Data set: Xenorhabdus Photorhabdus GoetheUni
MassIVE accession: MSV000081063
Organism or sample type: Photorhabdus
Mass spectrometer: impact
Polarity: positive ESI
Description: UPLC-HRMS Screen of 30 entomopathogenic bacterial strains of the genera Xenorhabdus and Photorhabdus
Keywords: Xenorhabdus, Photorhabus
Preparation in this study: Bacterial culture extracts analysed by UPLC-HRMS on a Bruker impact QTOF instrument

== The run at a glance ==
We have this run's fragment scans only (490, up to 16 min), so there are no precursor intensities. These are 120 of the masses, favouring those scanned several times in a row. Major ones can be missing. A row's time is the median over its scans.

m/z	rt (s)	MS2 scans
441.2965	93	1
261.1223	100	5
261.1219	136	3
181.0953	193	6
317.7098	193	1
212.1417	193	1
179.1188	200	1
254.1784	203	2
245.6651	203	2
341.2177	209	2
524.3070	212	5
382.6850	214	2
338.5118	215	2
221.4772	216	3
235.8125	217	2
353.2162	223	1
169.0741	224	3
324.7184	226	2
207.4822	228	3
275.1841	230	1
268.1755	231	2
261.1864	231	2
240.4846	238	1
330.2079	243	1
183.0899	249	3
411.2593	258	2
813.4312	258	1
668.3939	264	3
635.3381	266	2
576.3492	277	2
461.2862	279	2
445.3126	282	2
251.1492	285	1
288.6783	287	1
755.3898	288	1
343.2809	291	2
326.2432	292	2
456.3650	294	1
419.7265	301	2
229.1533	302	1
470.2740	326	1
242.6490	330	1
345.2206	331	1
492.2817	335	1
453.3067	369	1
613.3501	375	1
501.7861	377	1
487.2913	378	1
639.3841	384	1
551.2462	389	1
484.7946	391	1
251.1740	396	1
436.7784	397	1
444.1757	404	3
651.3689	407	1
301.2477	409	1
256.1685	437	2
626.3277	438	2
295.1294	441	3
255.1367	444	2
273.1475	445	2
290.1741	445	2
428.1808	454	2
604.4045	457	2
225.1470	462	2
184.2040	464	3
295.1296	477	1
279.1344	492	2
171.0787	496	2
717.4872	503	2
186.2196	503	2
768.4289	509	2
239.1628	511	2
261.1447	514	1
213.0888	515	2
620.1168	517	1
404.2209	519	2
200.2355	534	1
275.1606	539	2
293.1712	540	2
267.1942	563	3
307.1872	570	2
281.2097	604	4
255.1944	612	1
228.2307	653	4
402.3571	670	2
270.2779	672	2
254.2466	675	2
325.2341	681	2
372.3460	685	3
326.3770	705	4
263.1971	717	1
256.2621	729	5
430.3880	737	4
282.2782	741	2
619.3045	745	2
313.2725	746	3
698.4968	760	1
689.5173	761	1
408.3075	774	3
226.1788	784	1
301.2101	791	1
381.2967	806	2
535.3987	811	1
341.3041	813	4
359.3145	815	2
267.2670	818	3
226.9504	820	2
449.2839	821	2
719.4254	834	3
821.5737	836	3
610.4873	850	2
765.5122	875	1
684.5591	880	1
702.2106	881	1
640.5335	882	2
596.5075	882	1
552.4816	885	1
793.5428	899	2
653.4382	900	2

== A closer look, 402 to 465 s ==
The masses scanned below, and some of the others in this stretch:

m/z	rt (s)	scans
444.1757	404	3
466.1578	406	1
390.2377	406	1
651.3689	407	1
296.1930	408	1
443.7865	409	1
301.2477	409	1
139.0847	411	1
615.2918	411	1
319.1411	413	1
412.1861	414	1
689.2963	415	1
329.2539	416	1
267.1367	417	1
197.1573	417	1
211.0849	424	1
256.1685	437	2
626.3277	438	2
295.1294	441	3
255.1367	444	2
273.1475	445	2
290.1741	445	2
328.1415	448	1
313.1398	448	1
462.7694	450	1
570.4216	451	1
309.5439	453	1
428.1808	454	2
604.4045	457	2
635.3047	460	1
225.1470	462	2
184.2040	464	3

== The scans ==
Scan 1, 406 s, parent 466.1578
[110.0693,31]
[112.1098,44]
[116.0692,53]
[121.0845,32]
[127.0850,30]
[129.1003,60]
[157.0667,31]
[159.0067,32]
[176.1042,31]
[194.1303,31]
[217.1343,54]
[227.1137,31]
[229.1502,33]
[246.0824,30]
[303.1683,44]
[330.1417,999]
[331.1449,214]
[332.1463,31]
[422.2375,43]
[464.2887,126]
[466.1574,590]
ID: [M+Na]+ of C22H25N3O7; best candidate, uncertain: Photobactin, CC1OC(c2cccc(O)c2O)=NC1C(=O)NCCCCNC(=O)c1cccc(O)c1O. Likely class: Benzene and substituted derivatives. This ion alone may not settle the call.
Peaks:
m/z 466.1574 C22H25N3NaO7+ precursor
m/z 129.1003 C6H13N2O+
m/z 116.0692 C5H10NO2+
m/z 112.1098 C7H14N+

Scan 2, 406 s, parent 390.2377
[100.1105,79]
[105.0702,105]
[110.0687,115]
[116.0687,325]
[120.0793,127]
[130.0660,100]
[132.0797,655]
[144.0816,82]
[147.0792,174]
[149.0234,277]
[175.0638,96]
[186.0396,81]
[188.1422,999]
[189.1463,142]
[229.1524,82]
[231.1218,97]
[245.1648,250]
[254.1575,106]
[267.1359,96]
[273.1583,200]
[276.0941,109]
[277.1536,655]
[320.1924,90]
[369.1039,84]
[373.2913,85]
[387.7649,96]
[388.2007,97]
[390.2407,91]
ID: Tentative composition C21H32N3O4+. A better scan would help confirm this.
Peaks:
m/z 320.1924 C17H26N3O3+
m/z 276.0941 C13H14N3O4+
m/z 273.1583 C16H21N2O2+
m/z 267.1359 C18H19O2+
m/z 245.1648 C15H21N2O+
m/z 229.1524 C11H21N2O3+
m/z 188.1422 C13H18N+
m/z 149.0234 C8H5O3+
m/z 147.0792 C10H11O+
m/z 132.0797 C9H10N+
m/z 120.0793 C8H10N+
m/z 116.0687 C5H10NO2+
m/z 110.0687 C5H8N3+
m/z 105.0702 C8H9+
m/z 100.1105 C6H14N+

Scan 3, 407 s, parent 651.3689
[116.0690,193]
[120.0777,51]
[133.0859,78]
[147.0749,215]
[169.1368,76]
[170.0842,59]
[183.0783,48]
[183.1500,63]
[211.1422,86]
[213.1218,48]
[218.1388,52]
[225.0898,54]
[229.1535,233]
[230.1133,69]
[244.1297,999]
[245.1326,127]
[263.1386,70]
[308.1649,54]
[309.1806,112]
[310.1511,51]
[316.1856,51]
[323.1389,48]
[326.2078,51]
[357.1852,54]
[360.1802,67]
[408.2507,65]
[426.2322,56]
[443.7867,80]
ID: Likely formula C31H50N6O9 ([M+H]+, ion C31H51N6O9+). A better scan would help confirm this.
Peaks:
m/z 408.2507 C26H34NO3+
m/z 360.1802 C20H26NO5+
m/z 229.1535 C11H21N2O3+
m/z 213.1218 C10H17N2O3+
m/z 211.1422 C11H19N2O2+
m/z 183.0783 C13H11O+
m/z 147.0749 C5H11N2O3+
m/z 116.0690 C5H10NO2+
Chance of each structure for C31H50N6O9 [M+H]+:
CCCCCC=CC(=O)NC(CO)C(=O)N1CCCC1C(=O)NC(C(=O)N1CCCC1C(=O)NC(CCC(N)=O)C(=O)O)C(C)C (in silico) (0.11)
other (0.89)

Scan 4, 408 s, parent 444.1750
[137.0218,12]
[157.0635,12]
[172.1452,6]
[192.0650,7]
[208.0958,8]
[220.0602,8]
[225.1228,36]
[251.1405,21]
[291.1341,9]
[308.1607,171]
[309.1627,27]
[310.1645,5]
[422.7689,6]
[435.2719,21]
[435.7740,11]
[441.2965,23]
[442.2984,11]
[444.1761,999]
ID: Elutes with scan 1, and together they fit one molecule, C22H25N3O7, as [M+Na]+ there and [M+H]+ here. [M+H]+ of C22H25N3O7, probably Photobactin, CC1OC(c2cccc(O)c2O)=NC1C(=O)NCCCCNC(=O)c1cccc(O)c1O. Likely class: Benzene and substituted derivatives.
Peaks:
m/z 444.1761 C22H26N3O7+ precursor
m/z 251.1405 C18H19O+
m/z 220.0602 C11H10NO4+
m/z 208.0958 C11H14NO3+
m/z 157.0635 C11H9O+
m/z 137.0218 C7H5O3+
Chance of each structure for C22H25N3O7 [M+H]+:
Photobactin, CC1OC(c2cccc(O)c2O)=NC1C(=O)NCCCCNC(=O)c1cccc(O)c1O (0.71)
other (0.29)

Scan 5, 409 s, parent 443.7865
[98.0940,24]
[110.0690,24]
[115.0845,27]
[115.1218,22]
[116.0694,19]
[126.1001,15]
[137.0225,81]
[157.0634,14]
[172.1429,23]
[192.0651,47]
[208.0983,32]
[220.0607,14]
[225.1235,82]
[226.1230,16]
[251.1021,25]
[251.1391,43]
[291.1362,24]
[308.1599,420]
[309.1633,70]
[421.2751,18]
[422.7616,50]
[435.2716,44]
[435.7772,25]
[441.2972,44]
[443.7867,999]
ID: Fragments with one fitting formula: 115.1218 C6H15N2+, 115.0845 C5H11N2O+, 98.0940 C6H12N+.

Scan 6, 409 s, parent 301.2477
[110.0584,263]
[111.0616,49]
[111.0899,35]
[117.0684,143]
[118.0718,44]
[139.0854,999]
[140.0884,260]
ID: Tentative composition C16H33N2O3+. A better scan would help confirm this.
Peaks:
m/z 139.0854 C7H11N2O+
m/z 117.0684 C9H9+
m/z 110.0584 C6H8NO+
Chance of each structure for C16H32N2O3 [M+H]+:
C10:0 N-Acyl Lysine, CCCCCCCCCC(=O)NCCCCC(N)C(=O)O (0.06)
Lys-C10:0, CCCCCCCCCC(=O)NC(CCCCN)C(=O)O (0.06)
other (0.88)

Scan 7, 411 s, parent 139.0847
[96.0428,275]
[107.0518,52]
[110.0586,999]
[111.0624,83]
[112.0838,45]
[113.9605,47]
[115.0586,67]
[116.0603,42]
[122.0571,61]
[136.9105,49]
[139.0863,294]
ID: Tentative composition C7H11N2O+. This spectrum alone may not be enough to confirm it.
Peaks:
m/z 139.0863 C7H11N2O+ precursor
m/z 110.0586 C6H8NO+
m/z 96.0428 C5H6NO+

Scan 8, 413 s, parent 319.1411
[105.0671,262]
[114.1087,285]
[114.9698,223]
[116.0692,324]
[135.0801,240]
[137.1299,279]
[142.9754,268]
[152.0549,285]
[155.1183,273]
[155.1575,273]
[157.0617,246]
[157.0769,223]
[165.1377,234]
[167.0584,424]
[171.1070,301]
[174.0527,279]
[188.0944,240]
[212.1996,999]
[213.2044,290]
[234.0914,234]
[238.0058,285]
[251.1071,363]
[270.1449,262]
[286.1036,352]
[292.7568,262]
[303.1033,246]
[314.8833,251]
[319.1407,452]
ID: Fragments with one fitting formula: 165.1377 C10H17N2+, 155.1183 C8H15N2O+, 116.0692 C5H10NO2+.

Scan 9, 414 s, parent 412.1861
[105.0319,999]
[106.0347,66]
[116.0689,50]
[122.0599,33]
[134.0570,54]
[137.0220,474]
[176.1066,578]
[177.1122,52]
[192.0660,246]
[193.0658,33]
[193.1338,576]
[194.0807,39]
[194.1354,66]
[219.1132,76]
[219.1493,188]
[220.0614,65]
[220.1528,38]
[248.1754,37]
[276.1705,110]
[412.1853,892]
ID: Likely formula C22H25N3O5 ([M+H]+, ion C22H26N3O5+).
Peaks:
m/z 412.1853 C22H26N3O5+ precursor
m/z 219.1493 C13H19N2O+
m/z 193.1338 C11H17N2O+
m/z 176.1066 C11H14NO+
m/z 137.0220 C7H5O3+
m/z 116.0689 C5H10NO2+
m/z 105.0319 C7H5O+
Chance of each structure for C22H25N3O5 [M+H]+:
CC1OC(c2cccc(O)c2O)=NC1C(=O)NCCCCNC(=O)c1ccccc1 (in silico) (0.22)
other (0.78)

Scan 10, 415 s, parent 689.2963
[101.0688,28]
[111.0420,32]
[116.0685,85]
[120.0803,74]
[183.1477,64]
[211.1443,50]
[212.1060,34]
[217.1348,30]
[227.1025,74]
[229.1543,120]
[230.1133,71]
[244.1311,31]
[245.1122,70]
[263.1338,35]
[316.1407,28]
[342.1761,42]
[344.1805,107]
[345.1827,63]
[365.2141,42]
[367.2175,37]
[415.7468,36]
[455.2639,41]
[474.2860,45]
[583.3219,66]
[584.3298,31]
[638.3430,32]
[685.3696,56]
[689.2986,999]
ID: Fragments with one fitting formula: 120.0803 C8H10N+, 116.0685 C5H10NO2+, 101.0688 C4H9N2O+. Commonly read as 120.0803 (phenylalanine immonium), though other structures fit.

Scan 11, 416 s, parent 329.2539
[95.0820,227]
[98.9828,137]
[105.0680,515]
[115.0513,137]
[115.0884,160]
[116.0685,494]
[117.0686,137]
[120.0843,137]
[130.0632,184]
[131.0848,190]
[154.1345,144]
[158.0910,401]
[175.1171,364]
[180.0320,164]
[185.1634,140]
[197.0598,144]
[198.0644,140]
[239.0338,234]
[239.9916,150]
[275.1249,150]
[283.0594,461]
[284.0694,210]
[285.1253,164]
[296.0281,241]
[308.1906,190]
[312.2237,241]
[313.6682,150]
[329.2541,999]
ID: Composition C16H33N4O3+; not identified further. A better scan would help confirm this.

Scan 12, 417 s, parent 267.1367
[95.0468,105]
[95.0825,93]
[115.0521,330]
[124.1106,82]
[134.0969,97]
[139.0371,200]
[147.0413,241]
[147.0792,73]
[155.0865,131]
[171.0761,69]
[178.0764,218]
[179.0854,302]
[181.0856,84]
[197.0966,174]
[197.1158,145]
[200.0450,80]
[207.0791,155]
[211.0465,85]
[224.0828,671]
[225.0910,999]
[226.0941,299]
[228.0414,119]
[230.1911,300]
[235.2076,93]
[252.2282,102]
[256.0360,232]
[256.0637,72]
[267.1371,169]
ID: Tentative composition C18H19O2+.
Peaks:
m/z 267.1371 C18H19O2+ precursor
m/z 225.0910 C15H13O2+
m/z 207.0791 C15H11O+
m/z 197.0966 C14H13O+
m/z 179.0854 C14H11+
m/z 147.0792 C10H11O+
m/z 147.0413 C9H7O2+
m/z 115.0521 C9H7+
m/z 95.0468 C6H7O+

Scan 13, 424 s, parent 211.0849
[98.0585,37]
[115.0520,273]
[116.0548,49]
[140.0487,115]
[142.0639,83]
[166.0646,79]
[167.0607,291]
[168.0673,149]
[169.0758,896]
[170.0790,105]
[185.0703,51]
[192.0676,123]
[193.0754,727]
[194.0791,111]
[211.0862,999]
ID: Tentative: 1-acetyl beta carboline (C13H10N2O, [M+H]+), CC(=O)c1nccc2c1[nH]c1ccccc12, or a close isomer. Class: Harmala alkaloids.
Peaks:
m/z 211.0862 C13H11N2O+ precursor
m/z 193.0754 C13H9N2+
m/z 185.0703 C11H9N2O+
m/z 169.0758 C11H9N2+
m/z 167.0607 C11H7N2+
m/z 166.0646 C12H8N+

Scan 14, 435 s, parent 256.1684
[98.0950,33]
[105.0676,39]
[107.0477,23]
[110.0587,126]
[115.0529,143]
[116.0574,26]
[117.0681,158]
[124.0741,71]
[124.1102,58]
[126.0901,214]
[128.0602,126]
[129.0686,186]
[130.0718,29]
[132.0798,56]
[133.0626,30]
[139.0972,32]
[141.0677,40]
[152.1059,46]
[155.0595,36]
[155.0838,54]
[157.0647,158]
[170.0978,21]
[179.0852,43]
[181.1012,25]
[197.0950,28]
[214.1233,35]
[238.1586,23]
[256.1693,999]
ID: Composition C17H22NO+; not identified further.
Peaks:
m/z 256.1693 C17H22NO+ precursor
m/z 238.1586 C17H20N+
m/z 197.0950 C14H13O+
m/z 181.1012 C14H13+
m/z 179.0852 C14H11+
m/z 157.0647 C11H9O+
m/z 155.0838 C12H11+
m/z 152.1059 C9H14NO+
m/z 141.0677 C11H9+
m/z 133.0626 C9H9O+
m/z 132.0798 C9H10N+
m/z 129.0686 C10H9+
m/z 126.0901 C7H12NO+
m/z 124.1102 C8H14N+
m/z 124.0741 C7H10NO+
m/z 117.0681 C9H9+
m/z 115.0529 C9H7+
m/z 110.0587 C6H8NO+
m/z 107.0477 C7H7O+
m/z 105.0676 C8H9+
m/z 98.0950 C6H12N+

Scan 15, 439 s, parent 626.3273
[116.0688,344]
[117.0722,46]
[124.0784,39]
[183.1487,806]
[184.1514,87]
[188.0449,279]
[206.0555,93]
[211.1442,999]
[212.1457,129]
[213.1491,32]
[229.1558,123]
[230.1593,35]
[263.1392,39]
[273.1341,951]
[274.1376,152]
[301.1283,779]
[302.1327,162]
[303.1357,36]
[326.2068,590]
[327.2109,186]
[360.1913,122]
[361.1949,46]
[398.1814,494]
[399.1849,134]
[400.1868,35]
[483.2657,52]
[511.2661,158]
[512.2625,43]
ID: Likely formula C31H43N7O7 ([M+H]+, ion C31H44N7O7+).
Peaks:
m/z 398.1814 C20H24N5O4+
m/z 229.1558 C16H21O+
m/z 188.0449 C9H6N3O2+
m/z 183.1487 C10H19N2O+
m/z 116.0688 C5H10NO2+

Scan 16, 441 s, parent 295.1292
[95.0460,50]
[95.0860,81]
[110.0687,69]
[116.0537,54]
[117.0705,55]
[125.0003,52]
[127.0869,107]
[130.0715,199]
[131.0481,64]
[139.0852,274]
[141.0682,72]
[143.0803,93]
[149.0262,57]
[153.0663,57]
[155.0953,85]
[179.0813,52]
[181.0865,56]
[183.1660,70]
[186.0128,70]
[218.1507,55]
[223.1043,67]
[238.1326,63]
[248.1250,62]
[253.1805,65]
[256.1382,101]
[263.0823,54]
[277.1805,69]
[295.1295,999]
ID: Composition C17H20NaO3+; not identified further. This ion alone may not settle the call.

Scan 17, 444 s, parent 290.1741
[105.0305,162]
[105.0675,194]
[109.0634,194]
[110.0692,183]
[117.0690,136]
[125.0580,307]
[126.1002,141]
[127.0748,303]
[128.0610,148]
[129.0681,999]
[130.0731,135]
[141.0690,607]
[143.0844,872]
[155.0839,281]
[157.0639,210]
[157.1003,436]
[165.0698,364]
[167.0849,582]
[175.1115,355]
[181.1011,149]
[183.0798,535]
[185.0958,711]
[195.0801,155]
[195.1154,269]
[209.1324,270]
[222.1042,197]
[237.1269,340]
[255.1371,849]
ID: Likely formula C17H20O3 ([M+NH4]+, ion C17H24NO3+).
Peaks:
m/z 255.1371 C17H19O2+
m/z 237.1269 C17H17O+
m/z 209.1324 C16H17+
m/z 195.1154 C15H15+
m/z 195.0801 C14H11O+
m/z 185.0958 C13H13O+
m/z 181.1011 C14H13+
m/z 175.1115 C12H15O+
m/z 157.1003 C12H13+
m/z 157.0639 C11H9O+
m/z 155.0839 C12H11+
m/z 143.0844 C11H11+
m/z 141.0690 C11H9+
m/z 129.0681 C10H9+
m/z 127.0748 C7H11O2+
m/z 125.0580 C7H9O2+
m/z 117.0690 C9H9+
m/z 109.0634 C7H9O+
m/z 105.0675 C8H9+

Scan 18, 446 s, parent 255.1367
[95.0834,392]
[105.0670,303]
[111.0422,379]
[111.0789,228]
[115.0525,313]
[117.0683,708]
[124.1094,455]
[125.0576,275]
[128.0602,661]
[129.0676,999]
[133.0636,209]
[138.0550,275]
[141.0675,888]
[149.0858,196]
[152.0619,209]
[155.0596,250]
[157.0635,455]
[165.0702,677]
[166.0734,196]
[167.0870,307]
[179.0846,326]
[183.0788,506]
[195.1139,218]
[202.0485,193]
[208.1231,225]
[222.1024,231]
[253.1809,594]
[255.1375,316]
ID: Elutes with scan 17, and together they fit one molecule, C17H20O3, as [M+NH4]+ there and [M+H-H2O]+ here. The ion is then C17H19O2+.
Peaks:
m/z 255.1375 C17H19O2+ precursor
m/z 195.1139 C15H15+
m/z 183.0788 C13H11O+
m/z 179.0846 C14H11+
m/z 165.0702 C13H9+
m/z 157.0635 C11H9O+
m/z 141.0675 C11H9+
m/z 133.0636 C9H9O+
m/z 129.0676 C10H9+
m/z 125.0576 C7H9O2+
m/z 117.0683 C9H9+
m/z 115.0525 C9H7+
m/z 111.0789 C7H11O+
m/z 111.0422 C6H7O2+
m/z 95.0834 C7H11+

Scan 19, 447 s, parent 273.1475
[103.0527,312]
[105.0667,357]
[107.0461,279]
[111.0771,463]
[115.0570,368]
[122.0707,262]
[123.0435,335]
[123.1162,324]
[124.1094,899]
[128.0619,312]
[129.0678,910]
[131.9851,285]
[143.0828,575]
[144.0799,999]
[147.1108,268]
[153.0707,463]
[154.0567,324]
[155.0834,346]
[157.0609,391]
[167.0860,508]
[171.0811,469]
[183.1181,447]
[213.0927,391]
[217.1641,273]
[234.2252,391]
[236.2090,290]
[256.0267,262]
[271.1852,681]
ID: Elutes with scan 17, and the two masses fit one molecule, C17H20O3, as [M+NH4]+ there and [M+H]+ here. The ion is then C17H21O3+.

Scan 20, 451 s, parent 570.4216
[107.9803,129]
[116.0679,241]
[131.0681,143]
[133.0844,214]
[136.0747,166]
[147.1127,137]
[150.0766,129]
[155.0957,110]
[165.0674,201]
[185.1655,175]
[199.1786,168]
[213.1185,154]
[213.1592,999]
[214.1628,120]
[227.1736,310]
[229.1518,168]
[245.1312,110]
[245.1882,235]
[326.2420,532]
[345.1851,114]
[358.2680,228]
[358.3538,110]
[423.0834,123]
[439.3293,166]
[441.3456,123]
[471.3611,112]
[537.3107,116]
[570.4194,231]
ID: Fragments with one fitting formula: 116.0679 C5H10NO2+. Formula candidates: C34H56N3O4+, score 0.11.

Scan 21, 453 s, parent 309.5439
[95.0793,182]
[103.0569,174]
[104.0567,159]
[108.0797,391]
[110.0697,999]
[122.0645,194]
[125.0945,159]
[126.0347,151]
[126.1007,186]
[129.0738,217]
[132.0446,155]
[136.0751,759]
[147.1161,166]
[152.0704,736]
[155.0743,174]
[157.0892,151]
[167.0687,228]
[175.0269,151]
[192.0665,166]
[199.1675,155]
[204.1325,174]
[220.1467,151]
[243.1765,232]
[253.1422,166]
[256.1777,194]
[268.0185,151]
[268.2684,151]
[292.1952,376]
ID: Unassigned.

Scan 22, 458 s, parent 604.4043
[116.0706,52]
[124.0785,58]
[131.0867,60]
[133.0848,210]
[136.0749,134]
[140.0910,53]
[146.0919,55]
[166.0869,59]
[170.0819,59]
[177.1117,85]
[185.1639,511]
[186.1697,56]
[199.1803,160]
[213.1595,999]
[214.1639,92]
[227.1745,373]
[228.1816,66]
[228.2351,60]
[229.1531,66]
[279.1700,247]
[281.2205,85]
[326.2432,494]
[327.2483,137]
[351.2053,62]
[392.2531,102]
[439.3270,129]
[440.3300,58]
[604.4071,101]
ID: Likely formula C32H53N5O6 ([M+H]+, ion C32H54N5O6+).
Peaks:
m/z 604.4071 C32H54N5O6+ precursor
m/z 392.2531 C21H34N3O4+
m/z 281.2205 C16H29N2O2+
m/z 229.1531 C11H21N2O3+
m/z 227.1745 C12H23N2O2+
m/z 199.1803 C11H23N2O+
m/z 185.1639 C10H21N2O+
m/z 146.0919 C5H12N3O2+
m/z 140.0910 C5H10N5+
m/z 136.0749 C8H10NO+
m/z 116.0706 C5H10NO2+

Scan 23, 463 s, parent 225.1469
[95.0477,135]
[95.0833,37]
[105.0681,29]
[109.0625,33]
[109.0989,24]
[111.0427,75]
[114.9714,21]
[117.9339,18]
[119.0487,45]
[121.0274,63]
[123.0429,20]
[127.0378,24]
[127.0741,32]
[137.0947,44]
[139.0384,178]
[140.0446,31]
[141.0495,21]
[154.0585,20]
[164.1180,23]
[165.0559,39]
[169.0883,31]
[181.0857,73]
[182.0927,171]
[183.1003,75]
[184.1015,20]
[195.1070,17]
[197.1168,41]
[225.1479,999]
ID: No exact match. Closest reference: Photopyrone A, CCCCCCc1c(O)cc(CC(C)C)oc1=O ([M+H]+ 253.1798), shifted by -28.0313 (-C2H4). 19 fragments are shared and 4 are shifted. Ion C13H21O3+, neutral C13H20O3. The formula is firmer than the structure.
Peaks:
m/z 225.1479 C13H21O3+ precursor
m/z 197.1168 C11H17O3+
m/z 183.1003 C10H15O3+
m/z 181.0857 C10H13O3+
m/z 139.0384 C7H7O3+
m/z 127.0741 C7H11O2+
m/z 127.0378 C6H7O3+
m/z 123.0429 C7H7O2+
m/z 121.0274 C7H5O2+
m/z 111.0427 C6H7O2+
m/z 109.0989 C8H13+
m/z 109.0625 C7H9O+
m/z 105.0681 C8H9+
m/z 95.0833 C7H11+
m/z 95.0477 C6H7O+

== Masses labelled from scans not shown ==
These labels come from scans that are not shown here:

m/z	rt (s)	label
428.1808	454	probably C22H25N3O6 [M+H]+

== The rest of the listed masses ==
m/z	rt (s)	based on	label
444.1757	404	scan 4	likely Photobactin, C22H25N3O7 [M+H]+
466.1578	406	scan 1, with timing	probably [M+Na]+ of the molecule that gives 444.1757 (likely Photobactin)
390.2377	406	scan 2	tentatively C21H32N3O4+
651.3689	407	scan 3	probably C31H50N6O9 [M+H]+
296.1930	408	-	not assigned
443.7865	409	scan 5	not assigned
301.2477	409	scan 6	tentatively C16H33N2O3+
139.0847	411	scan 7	tentatively C7H11N2O+
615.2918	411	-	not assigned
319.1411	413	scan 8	not assigned
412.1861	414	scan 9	probably C22H25N3O5 [M+H]+
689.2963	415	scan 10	not assigned
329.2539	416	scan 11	probably C16H33N4O3+
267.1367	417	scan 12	tentatively C18H19O2+
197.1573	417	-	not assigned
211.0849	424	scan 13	tentatively 1-acetyl beta carboline or an isomer, C13H10N2O [M+H]+
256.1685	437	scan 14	C17H22NO+
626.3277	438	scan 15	probably C31H43N7O7 [M+H]+
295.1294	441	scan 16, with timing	probably [M+Na]+ of the molecule that gives 290.1741 (C17H20O3)
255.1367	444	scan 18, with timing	probably [M+H-H2O]+ of the molecule that gives 290.1741 (C17H20O3)
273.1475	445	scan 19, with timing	probably [M+H]+ of the molecule that gives 290.1741 (C17H20O3)
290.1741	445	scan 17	probably C17H20O3 [M+NH4]+
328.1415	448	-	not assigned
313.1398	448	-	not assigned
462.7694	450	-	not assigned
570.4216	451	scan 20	not assigned
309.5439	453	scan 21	not assigned
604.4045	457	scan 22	probably C32H53N5O6 [M+H]+
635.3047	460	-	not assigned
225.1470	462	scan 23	probably C13H20O3 [M+H]+
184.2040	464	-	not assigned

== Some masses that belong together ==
- At 404 s, 2 masses probably come from one molecule, likely Photobactin (C22H25N3O7): 444.1757 [M+H]+ and 466.1578 [M+Na]+.
- At 445 s, 4 masses probably come from one molecule, C17H20O3: 290.1741 [M+NH4]+, 273.1475 [M+H]+, 295.1294 [M+Na]+ and 255.1367 [M+H-H2O]+.